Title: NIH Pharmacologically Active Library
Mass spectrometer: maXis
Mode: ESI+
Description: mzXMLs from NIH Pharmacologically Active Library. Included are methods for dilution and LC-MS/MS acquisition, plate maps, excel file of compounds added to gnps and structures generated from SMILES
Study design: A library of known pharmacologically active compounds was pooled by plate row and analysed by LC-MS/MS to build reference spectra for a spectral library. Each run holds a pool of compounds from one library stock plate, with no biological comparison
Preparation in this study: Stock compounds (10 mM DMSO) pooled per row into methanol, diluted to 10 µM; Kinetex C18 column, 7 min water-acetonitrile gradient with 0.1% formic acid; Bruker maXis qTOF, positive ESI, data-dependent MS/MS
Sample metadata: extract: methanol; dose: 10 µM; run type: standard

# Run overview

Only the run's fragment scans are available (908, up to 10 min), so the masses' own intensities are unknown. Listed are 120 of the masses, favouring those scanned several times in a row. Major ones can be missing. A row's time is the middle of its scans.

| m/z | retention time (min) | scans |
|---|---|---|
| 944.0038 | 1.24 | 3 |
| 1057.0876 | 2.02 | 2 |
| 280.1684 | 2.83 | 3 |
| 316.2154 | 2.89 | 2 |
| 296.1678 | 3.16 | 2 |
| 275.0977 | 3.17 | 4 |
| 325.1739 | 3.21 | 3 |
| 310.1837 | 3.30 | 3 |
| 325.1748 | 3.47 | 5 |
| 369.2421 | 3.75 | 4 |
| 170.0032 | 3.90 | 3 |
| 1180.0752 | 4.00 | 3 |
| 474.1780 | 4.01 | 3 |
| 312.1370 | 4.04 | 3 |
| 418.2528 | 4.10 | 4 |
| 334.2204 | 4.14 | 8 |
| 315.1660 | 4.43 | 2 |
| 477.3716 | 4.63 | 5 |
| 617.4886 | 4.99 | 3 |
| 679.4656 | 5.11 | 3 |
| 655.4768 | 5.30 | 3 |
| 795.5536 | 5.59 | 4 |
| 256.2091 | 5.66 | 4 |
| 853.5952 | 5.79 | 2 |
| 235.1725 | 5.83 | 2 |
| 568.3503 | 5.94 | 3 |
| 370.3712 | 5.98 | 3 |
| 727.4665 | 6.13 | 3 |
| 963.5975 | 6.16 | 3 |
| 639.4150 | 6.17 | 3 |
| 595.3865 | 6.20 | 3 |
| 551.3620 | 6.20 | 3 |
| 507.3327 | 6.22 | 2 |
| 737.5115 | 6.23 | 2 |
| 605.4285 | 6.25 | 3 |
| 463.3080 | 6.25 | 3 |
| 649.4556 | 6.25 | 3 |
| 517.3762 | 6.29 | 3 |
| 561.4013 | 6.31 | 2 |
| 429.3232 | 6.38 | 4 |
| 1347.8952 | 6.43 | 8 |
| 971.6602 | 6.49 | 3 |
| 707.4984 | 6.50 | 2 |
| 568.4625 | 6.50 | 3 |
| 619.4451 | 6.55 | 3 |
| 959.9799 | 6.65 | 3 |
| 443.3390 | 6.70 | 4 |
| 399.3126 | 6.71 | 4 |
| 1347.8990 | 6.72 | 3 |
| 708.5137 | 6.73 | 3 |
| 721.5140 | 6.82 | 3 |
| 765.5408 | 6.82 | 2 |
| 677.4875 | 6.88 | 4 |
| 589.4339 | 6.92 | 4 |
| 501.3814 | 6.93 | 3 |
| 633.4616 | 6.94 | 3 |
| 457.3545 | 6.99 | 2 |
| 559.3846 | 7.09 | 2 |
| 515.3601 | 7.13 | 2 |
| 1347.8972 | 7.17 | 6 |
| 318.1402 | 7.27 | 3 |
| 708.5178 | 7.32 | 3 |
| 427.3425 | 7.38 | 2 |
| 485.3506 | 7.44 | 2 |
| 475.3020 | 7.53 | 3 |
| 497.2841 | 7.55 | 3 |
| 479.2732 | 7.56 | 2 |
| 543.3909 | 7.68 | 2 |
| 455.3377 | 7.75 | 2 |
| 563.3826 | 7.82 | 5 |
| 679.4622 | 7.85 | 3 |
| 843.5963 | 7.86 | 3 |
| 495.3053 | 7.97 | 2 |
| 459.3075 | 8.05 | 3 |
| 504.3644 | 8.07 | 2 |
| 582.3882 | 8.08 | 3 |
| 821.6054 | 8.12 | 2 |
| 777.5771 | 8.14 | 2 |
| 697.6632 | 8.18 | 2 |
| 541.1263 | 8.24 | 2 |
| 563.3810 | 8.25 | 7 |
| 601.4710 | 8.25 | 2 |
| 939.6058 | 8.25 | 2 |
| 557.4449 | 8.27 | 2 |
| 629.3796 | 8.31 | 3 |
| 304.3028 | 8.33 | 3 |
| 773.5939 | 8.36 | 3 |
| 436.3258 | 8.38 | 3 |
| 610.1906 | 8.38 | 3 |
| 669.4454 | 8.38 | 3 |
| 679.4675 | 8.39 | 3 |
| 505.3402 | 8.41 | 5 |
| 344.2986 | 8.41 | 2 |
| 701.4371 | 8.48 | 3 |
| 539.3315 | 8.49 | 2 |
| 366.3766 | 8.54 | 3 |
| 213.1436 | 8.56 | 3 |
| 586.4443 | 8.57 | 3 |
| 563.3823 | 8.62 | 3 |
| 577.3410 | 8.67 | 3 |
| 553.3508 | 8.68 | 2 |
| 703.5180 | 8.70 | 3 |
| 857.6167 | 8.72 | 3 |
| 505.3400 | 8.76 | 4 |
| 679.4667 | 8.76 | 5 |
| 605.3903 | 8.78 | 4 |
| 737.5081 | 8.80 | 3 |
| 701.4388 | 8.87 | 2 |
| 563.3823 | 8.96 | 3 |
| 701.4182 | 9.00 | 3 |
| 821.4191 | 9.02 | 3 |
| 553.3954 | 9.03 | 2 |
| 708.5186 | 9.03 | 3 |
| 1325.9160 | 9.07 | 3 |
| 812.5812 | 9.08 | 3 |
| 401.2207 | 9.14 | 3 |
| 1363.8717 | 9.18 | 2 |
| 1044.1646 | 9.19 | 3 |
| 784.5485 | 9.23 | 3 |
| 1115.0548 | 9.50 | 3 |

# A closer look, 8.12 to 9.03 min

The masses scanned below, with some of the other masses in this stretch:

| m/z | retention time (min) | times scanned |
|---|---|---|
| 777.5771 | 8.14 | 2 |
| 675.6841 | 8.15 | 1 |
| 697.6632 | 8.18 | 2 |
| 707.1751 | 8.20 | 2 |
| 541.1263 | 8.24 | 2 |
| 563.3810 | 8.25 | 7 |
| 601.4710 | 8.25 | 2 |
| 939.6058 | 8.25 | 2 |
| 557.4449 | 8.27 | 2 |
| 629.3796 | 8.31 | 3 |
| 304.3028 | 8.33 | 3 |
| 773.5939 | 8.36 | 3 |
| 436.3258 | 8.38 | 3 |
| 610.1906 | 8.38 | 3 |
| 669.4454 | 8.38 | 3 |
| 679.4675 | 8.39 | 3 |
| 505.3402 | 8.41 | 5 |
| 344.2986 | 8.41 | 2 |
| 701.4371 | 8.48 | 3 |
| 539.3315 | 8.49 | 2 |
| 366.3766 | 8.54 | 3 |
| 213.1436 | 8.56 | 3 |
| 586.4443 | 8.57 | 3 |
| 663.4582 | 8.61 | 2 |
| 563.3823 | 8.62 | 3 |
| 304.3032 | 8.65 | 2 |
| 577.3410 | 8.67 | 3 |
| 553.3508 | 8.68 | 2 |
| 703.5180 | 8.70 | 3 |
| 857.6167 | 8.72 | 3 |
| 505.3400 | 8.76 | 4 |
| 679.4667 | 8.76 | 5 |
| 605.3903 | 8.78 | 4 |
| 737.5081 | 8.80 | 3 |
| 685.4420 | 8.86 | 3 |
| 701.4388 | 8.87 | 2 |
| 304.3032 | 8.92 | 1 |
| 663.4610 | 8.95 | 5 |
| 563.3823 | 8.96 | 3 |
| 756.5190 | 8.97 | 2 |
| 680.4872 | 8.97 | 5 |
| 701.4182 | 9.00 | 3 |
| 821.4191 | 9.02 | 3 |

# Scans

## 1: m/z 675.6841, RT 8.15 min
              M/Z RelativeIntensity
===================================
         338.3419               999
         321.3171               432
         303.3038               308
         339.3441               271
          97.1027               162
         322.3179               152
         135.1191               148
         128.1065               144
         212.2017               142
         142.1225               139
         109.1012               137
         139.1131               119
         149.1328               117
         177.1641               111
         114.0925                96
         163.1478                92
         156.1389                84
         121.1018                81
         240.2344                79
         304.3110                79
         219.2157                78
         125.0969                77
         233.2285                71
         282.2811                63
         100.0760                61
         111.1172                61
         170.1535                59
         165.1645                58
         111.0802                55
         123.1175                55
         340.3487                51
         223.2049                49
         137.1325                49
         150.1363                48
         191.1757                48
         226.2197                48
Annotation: Composition C44H87N2O2+; not identified further. Estimated probability 0.97.
Annotated peaks: 338.3419 C22H44NO+; 321.3171 C22H41O+; 303.3038 C22H39+; 282.2811 C18H36NO+; 223.2049 C15H27O+; 212.2017 C13H26NO+; 191.1757 C9H23N2O2+; 177.1641 C13H21+; 170.1535 C10H20NO+; 165.1645 C12H21+; 163.1478 C12H19+; 156.1389 C9H18NO+; 149.1328 C11H17+; 142.1225 C8H16NO+; 139.1131 C9H15O+; 137.1325 C10H17+; 128.1065 C7H14NO+; 125.0969 C8H13O+; 123.1175 C9H15+; 121.1018 C9H13+; 114.0925 C6H12NO+; 111.1172 C8H15+; 111.0802 C7H11O+; 109.1012 C8H13+; 100.0760 C5H10NO+; 97.1027 C7H13+

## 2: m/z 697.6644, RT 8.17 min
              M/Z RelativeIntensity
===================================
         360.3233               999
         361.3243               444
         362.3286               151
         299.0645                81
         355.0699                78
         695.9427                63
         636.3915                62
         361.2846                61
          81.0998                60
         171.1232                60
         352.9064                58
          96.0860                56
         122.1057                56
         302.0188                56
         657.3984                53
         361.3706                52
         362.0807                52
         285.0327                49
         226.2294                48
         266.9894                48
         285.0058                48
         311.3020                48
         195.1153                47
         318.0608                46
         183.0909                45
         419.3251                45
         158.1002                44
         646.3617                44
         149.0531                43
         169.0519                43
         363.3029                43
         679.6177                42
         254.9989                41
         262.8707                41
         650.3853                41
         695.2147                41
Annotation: Composition C44H86N2NaO2+; not identified further. This ion alone may not settle the call. Estimated probability 0.94.
Annotated peaks: 311.3020 C19H39N2O+

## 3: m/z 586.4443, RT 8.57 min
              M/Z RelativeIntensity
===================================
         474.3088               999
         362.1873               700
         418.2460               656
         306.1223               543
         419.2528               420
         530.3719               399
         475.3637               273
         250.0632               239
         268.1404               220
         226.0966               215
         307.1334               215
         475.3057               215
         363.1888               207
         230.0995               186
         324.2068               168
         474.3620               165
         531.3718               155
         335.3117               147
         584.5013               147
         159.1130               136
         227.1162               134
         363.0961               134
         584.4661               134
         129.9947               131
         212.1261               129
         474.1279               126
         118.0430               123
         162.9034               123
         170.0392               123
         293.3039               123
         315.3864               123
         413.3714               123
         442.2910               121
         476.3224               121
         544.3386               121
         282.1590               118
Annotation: Ion formula probably C36H61NO3P+. This scan alone may not settle the call. Estimated probability 0.61.
Annotated peaks: 530.3719 C32H53NO3P+ (loss of C4H8); 476.3224 C28H47NO3P+; 474.3088 C28H45NO3P+; 418.2460 C24H37NO3P+; 362.1873 C20H29NO3P+; 306.1223 C16H21NO3P+

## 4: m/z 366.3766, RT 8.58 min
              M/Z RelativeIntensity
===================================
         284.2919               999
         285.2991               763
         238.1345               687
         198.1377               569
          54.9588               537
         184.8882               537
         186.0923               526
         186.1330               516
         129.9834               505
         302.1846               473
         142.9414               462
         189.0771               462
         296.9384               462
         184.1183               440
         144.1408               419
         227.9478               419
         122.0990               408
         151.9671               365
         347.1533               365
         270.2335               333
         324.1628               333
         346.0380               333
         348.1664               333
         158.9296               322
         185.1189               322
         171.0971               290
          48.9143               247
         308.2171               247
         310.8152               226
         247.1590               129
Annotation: Ion formula probably C24H48NO+. This scan alone may not settle the call. Some main peaks are unassigned, so the spectrum may be mixed.

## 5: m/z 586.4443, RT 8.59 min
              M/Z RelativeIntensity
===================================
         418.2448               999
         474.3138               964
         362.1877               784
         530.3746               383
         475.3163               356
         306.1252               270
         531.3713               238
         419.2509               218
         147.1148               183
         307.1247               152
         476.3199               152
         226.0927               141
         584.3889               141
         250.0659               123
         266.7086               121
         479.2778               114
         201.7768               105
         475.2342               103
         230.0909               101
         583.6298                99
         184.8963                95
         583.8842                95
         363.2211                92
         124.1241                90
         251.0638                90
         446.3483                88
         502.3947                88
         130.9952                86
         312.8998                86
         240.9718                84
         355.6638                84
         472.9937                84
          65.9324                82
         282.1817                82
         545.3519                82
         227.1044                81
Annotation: Ion formula probably C36H61NO3P+. This scan alone may not settle the call. Estimated probability 0.78.
Annotated peaks: 530.3746 C32H53NO3P+ (loss of C4H8); 474.3138 C28H45NO3P+; 418.2448 C24H37NO3P+; 362.1877 C20H29NO3P+; 230.0909 C10H17NO3P+; 147.1148 C11H15+

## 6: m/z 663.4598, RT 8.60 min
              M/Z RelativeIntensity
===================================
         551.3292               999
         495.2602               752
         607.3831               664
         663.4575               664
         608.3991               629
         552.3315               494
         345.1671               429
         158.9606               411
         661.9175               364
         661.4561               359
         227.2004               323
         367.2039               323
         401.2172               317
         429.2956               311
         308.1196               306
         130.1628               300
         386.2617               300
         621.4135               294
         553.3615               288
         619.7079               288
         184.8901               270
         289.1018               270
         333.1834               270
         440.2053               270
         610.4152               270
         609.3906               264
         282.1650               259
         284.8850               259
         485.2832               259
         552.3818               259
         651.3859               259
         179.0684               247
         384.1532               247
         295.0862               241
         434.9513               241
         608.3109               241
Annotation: Ion formula probably C42H64O4P+. This scan alone may not settle the call.

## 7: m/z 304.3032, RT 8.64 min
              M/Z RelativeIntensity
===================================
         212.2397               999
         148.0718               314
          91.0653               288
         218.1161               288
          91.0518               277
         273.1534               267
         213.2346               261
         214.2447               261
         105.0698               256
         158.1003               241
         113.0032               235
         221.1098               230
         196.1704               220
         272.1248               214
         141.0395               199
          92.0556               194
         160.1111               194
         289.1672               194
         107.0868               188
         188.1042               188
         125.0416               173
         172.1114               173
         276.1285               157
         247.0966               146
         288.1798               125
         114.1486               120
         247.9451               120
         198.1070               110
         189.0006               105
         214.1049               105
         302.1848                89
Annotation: Ion formula probably C21H38N+. This scan alone may not settle the call. Some main peaks are unassigned, so the spectrum may be mixed.

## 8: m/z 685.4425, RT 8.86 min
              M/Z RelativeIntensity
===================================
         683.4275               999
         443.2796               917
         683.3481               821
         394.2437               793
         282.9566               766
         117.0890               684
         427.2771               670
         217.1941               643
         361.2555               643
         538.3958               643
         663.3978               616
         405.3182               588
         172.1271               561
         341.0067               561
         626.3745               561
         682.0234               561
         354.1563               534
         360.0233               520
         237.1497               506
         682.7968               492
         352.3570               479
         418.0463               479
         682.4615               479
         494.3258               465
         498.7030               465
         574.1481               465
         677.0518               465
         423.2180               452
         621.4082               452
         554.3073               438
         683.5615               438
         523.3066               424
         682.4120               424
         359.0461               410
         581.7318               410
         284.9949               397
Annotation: Ion formula probably C42H63NaO4P+. This ion alone may not settle the call.

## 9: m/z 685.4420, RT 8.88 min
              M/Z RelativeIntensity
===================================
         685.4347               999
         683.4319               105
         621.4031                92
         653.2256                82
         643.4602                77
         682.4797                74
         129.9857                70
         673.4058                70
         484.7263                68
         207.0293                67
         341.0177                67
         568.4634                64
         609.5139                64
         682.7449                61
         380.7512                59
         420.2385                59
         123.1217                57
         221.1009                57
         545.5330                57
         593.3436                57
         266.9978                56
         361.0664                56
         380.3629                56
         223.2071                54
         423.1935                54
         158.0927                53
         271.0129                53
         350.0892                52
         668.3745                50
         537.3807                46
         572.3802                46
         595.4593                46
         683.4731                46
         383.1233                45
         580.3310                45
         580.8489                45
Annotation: Ion formula probably C42H63NaO4P+. This ion alone may not settle the call.

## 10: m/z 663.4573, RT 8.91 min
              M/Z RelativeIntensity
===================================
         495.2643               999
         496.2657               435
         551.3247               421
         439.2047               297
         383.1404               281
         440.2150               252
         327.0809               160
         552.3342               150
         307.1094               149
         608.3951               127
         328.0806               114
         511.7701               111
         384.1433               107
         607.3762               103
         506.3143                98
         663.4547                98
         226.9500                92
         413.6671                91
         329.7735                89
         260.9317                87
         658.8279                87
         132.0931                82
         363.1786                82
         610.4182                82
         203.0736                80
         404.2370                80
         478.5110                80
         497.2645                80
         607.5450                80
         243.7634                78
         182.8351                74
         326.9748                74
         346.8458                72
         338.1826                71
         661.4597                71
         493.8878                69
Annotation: C42H64O4P+; most likely C42H63O4P as [M+H]+. No structure assigned. Estimated probability 0.78.
Candidates for C42H63O4P [M+H]+, with the chance of each: Tris(2,4-di-tert-butylphenyl)phosphate, CC(C)(C)c1ccc(OP(=O)(Oc2ccc(C(C)(C)C)cc2C(C)(C)C)Oc2ccc(C(C)(C)C)cc2C(C)(C)C)c(C(C)(C)C)c1, p=32%; tris(2,5-ditert-butylphenyl) phosphate, CC(C)(C)c1ccc(C(C)(C)C)c(OP(=O)(Oc2cc(C(C)(C)C)ccc2C(C)(C)C)Oc2cc(C(C)(C)C)ccc2C(C)(C)C)c1, p=5%; tris(2,6-ditert-butylphenyl) phosphate, CC(C)(C)c1cccc(C(C)(C)C)c1OP(=O)(Oc1c(C(C)(C)C)cccc1C(C)(C)C)Oc1c(C(C)(C)C)cccc1C(C)(C)C, p=4%; none of these, p=59%
Annotated peaks: 663.4547 C42H64O4P+ precursor; 551.3247 C34H48O4P+; 495.2643 C30H40O4P+; 439.2047 C26H32O4P+; 383.1404 C22H24O4P+

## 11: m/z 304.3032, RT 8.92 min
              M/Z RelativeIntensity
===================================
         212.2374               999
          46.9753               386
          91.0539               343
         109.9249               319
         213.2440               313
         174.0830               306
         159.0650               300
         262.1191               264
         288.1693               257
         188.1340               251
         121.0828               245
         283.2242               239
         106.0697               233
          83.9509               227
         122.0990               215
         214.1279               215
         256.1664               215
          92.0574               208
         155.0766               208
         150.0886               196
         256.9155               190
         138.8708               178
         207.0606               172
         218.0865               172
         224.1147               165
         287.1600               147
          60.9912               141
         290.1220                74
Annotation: Ion formula probably C21H38N+. This scan alone may not settle the call. Some main peaks are unassigned, so the spectrum may be mixed.

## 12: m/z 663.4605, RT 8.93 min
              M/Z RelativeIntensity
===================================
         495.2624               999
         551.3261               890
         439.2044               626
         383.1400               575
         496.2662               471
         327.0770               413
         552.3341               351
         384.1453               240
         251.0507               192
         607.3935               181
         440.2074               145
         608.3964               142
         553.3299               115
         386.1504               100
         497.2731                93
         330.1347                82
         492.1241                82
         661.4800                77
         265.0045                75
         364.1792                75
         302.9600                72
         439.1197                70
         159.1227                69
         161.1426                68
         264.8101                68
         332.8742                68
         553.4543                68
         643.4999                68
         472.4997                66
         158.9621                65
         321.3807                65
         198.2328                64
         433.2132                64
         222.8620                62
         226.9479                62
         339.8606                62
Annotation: Tentatively Tris(2,4-di-tert-butylphenyl)phosphate, CC(C)(C)c1ccc(OP(=O)(Oc2ccc(C(C)(C)C)cc2C(C)(C)C)Oc2ccc(C(C)(C)C)cc2C(C)(C)C)c(C(C)(C)C)c1 (C42H63O4P, [M+H]+). This scan alone may not settle the call. Estimated probability 0.68.
Candidates for C42H63O4P [M+H]+, with the chance of each: Tris(2,4-di-tert-butylphenyl)phosphate, CC(C)(C)c1ccc(OP(=O)(Oc2ccc(C(C)(C)C)cc2C(C)(C)C)Oc2ccc(C(C)(C)C)cc2C(C)(C)C)c(C(C)(C)C)c1, p=68%; tris(3,5-ditert-butylphenyl) phosphate, CC(C)(C)c1cc(OP(=O)(Oc2cc(C(C)(C)C)cc(C(C)(C)C)c2)Oc2cc(C(C)(C)C)cc(C(C)(C)C)c2)cc(C(C)(C)C)c1, p=3%; none of these, p=29%
Annotated peaks: 607.3935 C38H56O4P+ (loss of C4H8); 551.3261 C34H48O4P+; 495.2624 C30H40O4P+; 439.2044 C26H32O4P+; 383.1400 C22H24O4P+

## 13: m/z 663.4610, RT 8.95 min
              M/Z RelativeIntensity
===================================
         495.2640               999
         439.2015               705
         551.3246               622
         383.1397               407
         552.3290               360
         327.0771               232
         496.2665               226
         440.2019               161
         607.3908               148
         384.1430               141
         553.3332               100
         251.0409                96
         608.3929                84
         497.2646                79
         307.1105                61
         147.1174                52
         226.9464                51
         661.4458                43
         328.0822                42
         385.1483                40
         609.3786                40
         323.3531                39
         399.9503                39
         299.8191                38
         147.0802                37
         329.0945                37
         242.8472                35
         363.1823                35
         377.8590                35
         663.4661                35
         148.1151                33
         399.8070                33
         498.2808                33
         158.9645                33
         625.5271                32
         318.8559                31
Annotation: Ion formula probably C42H64O4P+. This scan alone may not settle the call. Estimated probability 0.74.
Candidates for C42H63O4P [M+H]+, with the chance of each: Tris(2,4-di-tert-butylphenyl)phosphate, CC(C)(C)c1ccc(OP(=O)(Oc2ccc(C(C)(C)C)cc2C(C)(C)C)Oc2ccc(C(C)(C)C)cc2C(C)(C)C)c(C(C)(C)C)c1, p=13%; none of these, p=87%
Annotated peaks: 607.3908 C38H56O4P+ (loss of C4H8); 551.3246 C34H48O4P+; 495.2640 C30H40O4P+; 439.2015 C26H32O4P+; 383.1397 C22H24O4P+; 147.1174 C11H15+

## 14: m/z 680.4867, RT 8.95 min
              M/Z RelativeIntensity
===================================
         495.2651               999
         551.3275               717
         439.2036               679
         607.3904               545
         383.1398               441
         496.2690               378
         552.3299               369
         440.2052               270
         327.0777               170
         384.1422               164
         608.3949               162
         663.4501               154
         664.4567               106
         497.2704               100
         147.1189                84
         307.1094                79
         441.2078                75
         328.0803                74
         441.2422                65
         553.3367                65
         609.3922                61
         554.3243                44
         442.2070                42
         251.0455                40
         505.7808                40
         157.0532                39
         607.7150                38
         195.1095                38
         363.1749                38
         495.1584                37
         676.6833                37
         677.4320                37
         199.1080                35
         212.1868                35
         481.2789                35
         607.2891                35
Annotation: [M+NH4]+ of C42H63O4P, probably Tris(2,4-di-tert-butylphenyl)phosphate, CC(C)(C)c1ccc(OP(=O)(Oc2ccc(C(C)(C)C)cc2C(C)(C)C)Oc2ccc(C(C)(C)C)cc2C(C)(C)C)c(C(C)(C)C)c1. Estimated probability 0.83.
Candidates for C42H63O4P [M+NH4]+, with the chance of each: Tris(2,4-di-tert-butylphenyl)phosphate, CC(C)(C)c1ccc(OP(=O)(Oc2ccc(C(C)(C)C)cc2C(C)(C)C)Oc2ccc(C(C)(C)C)cc2C(C)(C)C)c(C(C)(C)C)c1, p=83%; none of these, p=17%
Annotated peaks: 663.4501 C42H64O4P+ (loss of NH3); 607.3904 C38H56O4P+ (loss of C4H11N); 553.3367 C34H50O4P+; 551.3275 C34H48O4P+; 495.2651 C30H40O4P+; 439.2036 C26H32O4P+; 383.1398 C22H24O4P+

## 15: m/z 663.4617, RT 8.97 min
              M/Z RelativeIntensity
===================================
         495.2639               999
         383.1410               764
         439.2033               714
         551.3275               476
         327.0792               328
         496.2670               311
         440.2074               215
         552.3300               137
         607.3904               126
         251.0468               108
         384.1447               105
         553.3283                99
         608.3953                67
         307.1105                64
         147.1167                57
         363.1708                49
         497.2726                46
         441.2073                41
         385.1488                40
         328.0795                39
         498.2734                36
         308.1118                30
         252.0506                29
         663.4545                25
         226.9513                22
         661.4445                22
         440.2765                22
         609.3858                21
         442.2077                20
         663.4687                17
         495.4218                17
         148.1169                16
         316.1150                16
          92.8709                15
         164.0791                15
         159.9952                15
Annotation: [M+H]+ of C42H63O4P, probably Tris(2,4-di-tert-butylphenyl)phosphate, CC(C)(C)c1ccc(OP(=O)(Oc2ccc(C(C)(C)C)cc2C(C)(C)C)Oc2ccc(C(C)(C)C)cc2C(C)(C)C)c(C(C)(C)C)c1. Estimated probability 0.82. Likely class: Organic phosphoric acids and derivatives.
Candidates for C42H63O4P [M+H]+, with the chance of each: Tris(2,4-di-tert-butylphenyl)phosphate, CC(C)(C)c1ccc(OP(=O)(Oc2ccc(C(C)(C)C)cc2C(C)(C)C)Oc2ccc(C(C)(C)C)cc2C(C)(C)C)c(C(C)(C)C)c1, p=82%; none of these, p=18%
Annotated peaks: 663.4545 C42H64O4P+ precursor; 607.3904 C38H56O4P+ (loss of C4H8); 551.3275 C34H48O4P+; 495.2639 C30H40O4P+; 439.2033 C26H32O4P+; 383.1410 C22H24O4P+; 147.1167 C11H15+

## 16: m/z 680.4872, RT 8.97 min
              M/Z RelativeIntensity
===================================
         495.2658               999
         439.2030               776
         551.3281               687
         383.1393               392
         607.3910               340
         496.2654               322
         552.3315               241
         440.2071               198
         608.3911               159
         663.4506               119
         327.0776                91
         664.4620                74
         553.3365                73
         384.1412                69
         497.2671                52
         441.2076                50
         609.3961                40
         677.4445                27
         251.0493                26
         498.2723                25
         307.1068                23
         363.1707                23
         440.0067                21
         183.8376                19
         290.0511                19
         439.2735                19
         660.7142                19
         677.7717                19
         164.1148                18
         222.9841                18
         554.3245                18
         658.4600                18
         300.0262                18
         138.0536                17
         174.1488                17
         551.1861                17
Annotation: Composition C42H67NO4P+; not identified further. Estimated probability 0.94.
Annotated peaks: 663.4506 C42H64O4P+ (loss of NH3); 608.3911 C37H55NO4P+ (loss of C5H12); 607.3910 C38H56O4P+ (loss of C4H11N); 551.3281 C34H48O4P+; 496.2654 C29H39NO4P+; 495.2658 C30H40O4P+; 439.2030 C26H32O4P+; 383.1393 C22H24O4P+

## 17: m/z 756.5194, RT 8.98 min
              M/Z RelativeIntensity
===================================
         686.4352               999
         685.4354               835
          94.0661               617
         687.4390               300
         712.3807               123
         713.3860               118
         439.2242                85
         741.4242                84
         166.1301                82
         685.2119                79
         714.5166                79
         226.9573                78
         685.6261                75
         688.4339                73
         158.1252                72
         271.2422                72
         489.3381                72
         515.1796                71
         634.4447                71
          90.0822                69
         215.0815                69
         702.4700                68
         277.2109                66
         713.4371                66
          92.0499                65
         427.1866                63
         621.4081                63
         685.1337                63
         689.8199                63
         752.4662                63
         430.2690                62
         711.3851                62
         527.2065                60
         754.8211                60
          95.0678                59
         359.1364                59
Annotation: Ion formula probably C48H70NO6+. Estimated probability 0.57.
Candidates for C48H69NO6 [M+H]+, with the chance of each: CCCCCOc1cc2c3cc(OCCCCC)c(OCCCCC)cc3c3c(cc(OCCCCC)c4oc(CCCC)nc43)c2cc1OCCCCC, p=14%; none of these, p=86%
Annotated peaks: 702.4700 C44H64NO6+ (loss of C4H6); 686.4352 C43H60NO6+ (loss of C5H10); 634.4447 C40H60NO5+; 621.4081 C39H57O6+; 489.3381 C33H45O3+; 439.2242 C30H31O3+; 427.1866 C28H27O4+; 271.2422 C20H31+; 94.0661 C6H8N+; 92.0499 C6H6N+

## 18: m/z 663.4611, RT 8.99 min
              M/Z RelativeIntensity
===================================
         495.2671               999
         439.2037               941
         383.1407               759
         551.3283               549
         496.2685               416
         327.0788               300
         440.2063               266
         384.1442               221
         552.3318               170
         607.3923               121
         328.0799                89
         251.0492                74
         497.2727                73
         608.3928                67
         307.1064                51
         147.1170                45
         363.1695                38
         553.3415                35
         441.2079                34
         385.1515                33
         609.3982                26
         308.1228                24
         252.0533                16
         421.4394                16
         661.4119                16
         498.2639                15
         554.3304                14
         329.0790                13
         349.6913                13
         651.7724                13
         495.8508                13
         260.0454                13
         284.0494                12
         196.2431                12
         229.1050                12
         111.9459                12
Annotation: [M+H]+ of C42H63O4P, probably Tris(2,4-di-tert-butylphenyl)phosphate, CC(C)(C)c1ccc(OP(=O)(Oc2ccc(C(C)(C)C)cc2C(C)(C)C)Oc2ccc(C(C)(C)C)cc2C(C)(C)C)c(C(C)(C)C)c1. Estimated probability 0.82.
Candidates for C42H63O4P [M+H]+, with the chance of each: Tris(2,4-di-tert-butylphenyl)phosphate, CC(C)(C)c1ccc(OP(=O)(Oc2ccc(C(C)(C)C)cc2C(C)(C)C)Oc2ccc(C(C)(C)C)cc2C(C)(C)C)c(C(C)(C)C)c1, p=82%; none of these, p=18%
Annotated peaks: 607.3923 C38H56O4P+ (loss of C4H8); 551.3283 C34H48O4P+; 495.2671 C30H40O4P+; 439.2037 C26H32O4P+; 383.1407 C22H24O4P+; 307.1064 C16H20O4P+; 147.1170 C11H15+

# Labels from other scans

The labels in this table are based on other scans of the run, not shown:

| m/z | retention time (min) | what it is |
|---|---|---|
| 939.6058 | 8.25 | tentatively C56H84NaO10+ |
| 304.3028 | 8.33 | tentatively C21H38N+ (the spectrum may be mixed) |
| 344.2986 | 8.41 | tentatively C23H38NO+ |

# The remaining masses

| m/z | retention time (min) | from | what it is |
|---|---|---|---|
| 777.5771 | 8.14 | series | probably a PEG-type polymer or detergent, one of a series 44.026 Da apart in neutral mass |
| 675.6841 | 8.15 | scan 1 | C44H87N2O2+ |
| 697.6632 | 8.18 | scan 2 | probably C44H86N2NaO2+ |
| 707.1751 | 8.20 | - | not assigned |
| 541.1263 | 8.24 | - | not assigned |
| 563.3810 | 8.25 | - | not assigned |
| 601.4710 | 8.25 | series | probably a PEG-type polymer or detergent, one of a series 44.026 Da apart in neutral mass |
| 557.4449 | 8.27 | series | probably a PEG-type polymer or detergent, one of a series 44.026 Da apart in neutral mass |
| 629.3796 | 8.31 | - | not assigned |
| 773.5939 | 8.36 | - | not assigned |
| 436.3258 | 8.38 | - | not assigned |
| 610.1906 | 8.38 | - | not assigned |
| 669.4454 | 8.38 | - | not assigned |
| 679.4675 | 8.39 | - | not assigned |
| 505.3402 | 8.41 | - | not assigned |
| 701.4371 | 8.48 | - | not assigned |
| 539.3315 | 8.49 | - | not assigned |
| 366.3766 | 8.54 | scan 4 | tentatively C24H48NO+ (the spectrum may be mixed) |
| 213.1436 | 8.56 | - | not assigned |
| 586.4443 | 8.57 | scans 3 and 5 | tentatively C36H61NO3P+ |
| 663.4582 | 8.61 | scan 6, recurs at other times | tentatively C42H64O4P+ (perhaps background, or a peak's tail) |
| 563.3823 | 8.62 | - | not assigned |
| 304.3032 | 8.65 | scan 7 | tentatively C21H38N+ (the spectrum may be mixed) |
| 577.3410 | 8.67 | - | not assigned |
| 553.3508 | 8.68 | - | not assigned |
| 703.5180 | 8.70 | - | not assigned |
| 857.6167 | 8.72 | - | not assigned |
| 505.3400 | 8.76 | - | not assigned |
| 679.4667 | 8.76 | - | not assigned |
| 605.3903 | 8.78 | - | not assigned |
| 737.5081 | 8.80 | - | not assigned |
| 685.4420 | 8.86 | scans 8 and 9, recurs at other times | tentatively C42H63NaO4P+ (perhaps background, or a peak's tail) |
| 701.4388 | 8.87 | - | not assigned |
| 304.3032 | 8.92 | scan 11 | tentatively C21H38N+ (the spectrum may be mixed) |
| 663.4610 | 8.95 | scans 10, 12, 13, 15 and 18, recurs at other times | likely Tris(2,4-di-tert-butylphenyl)phosphate, C42H63O4P [M+H]+, usually a lab contaminant (perhaps background, or a peak's tail) |
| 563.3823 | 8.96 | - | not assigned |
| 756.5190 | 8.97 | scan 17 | tentatively C48H70NO6+ |
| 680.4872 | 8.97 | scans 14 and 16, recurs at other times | likely Tris(2,4-di-tert-butylphenyl)phosphate, C42H63O4P [M+NH4]+, usually a lab contaminant (perhaps background, or a peak's tail) |
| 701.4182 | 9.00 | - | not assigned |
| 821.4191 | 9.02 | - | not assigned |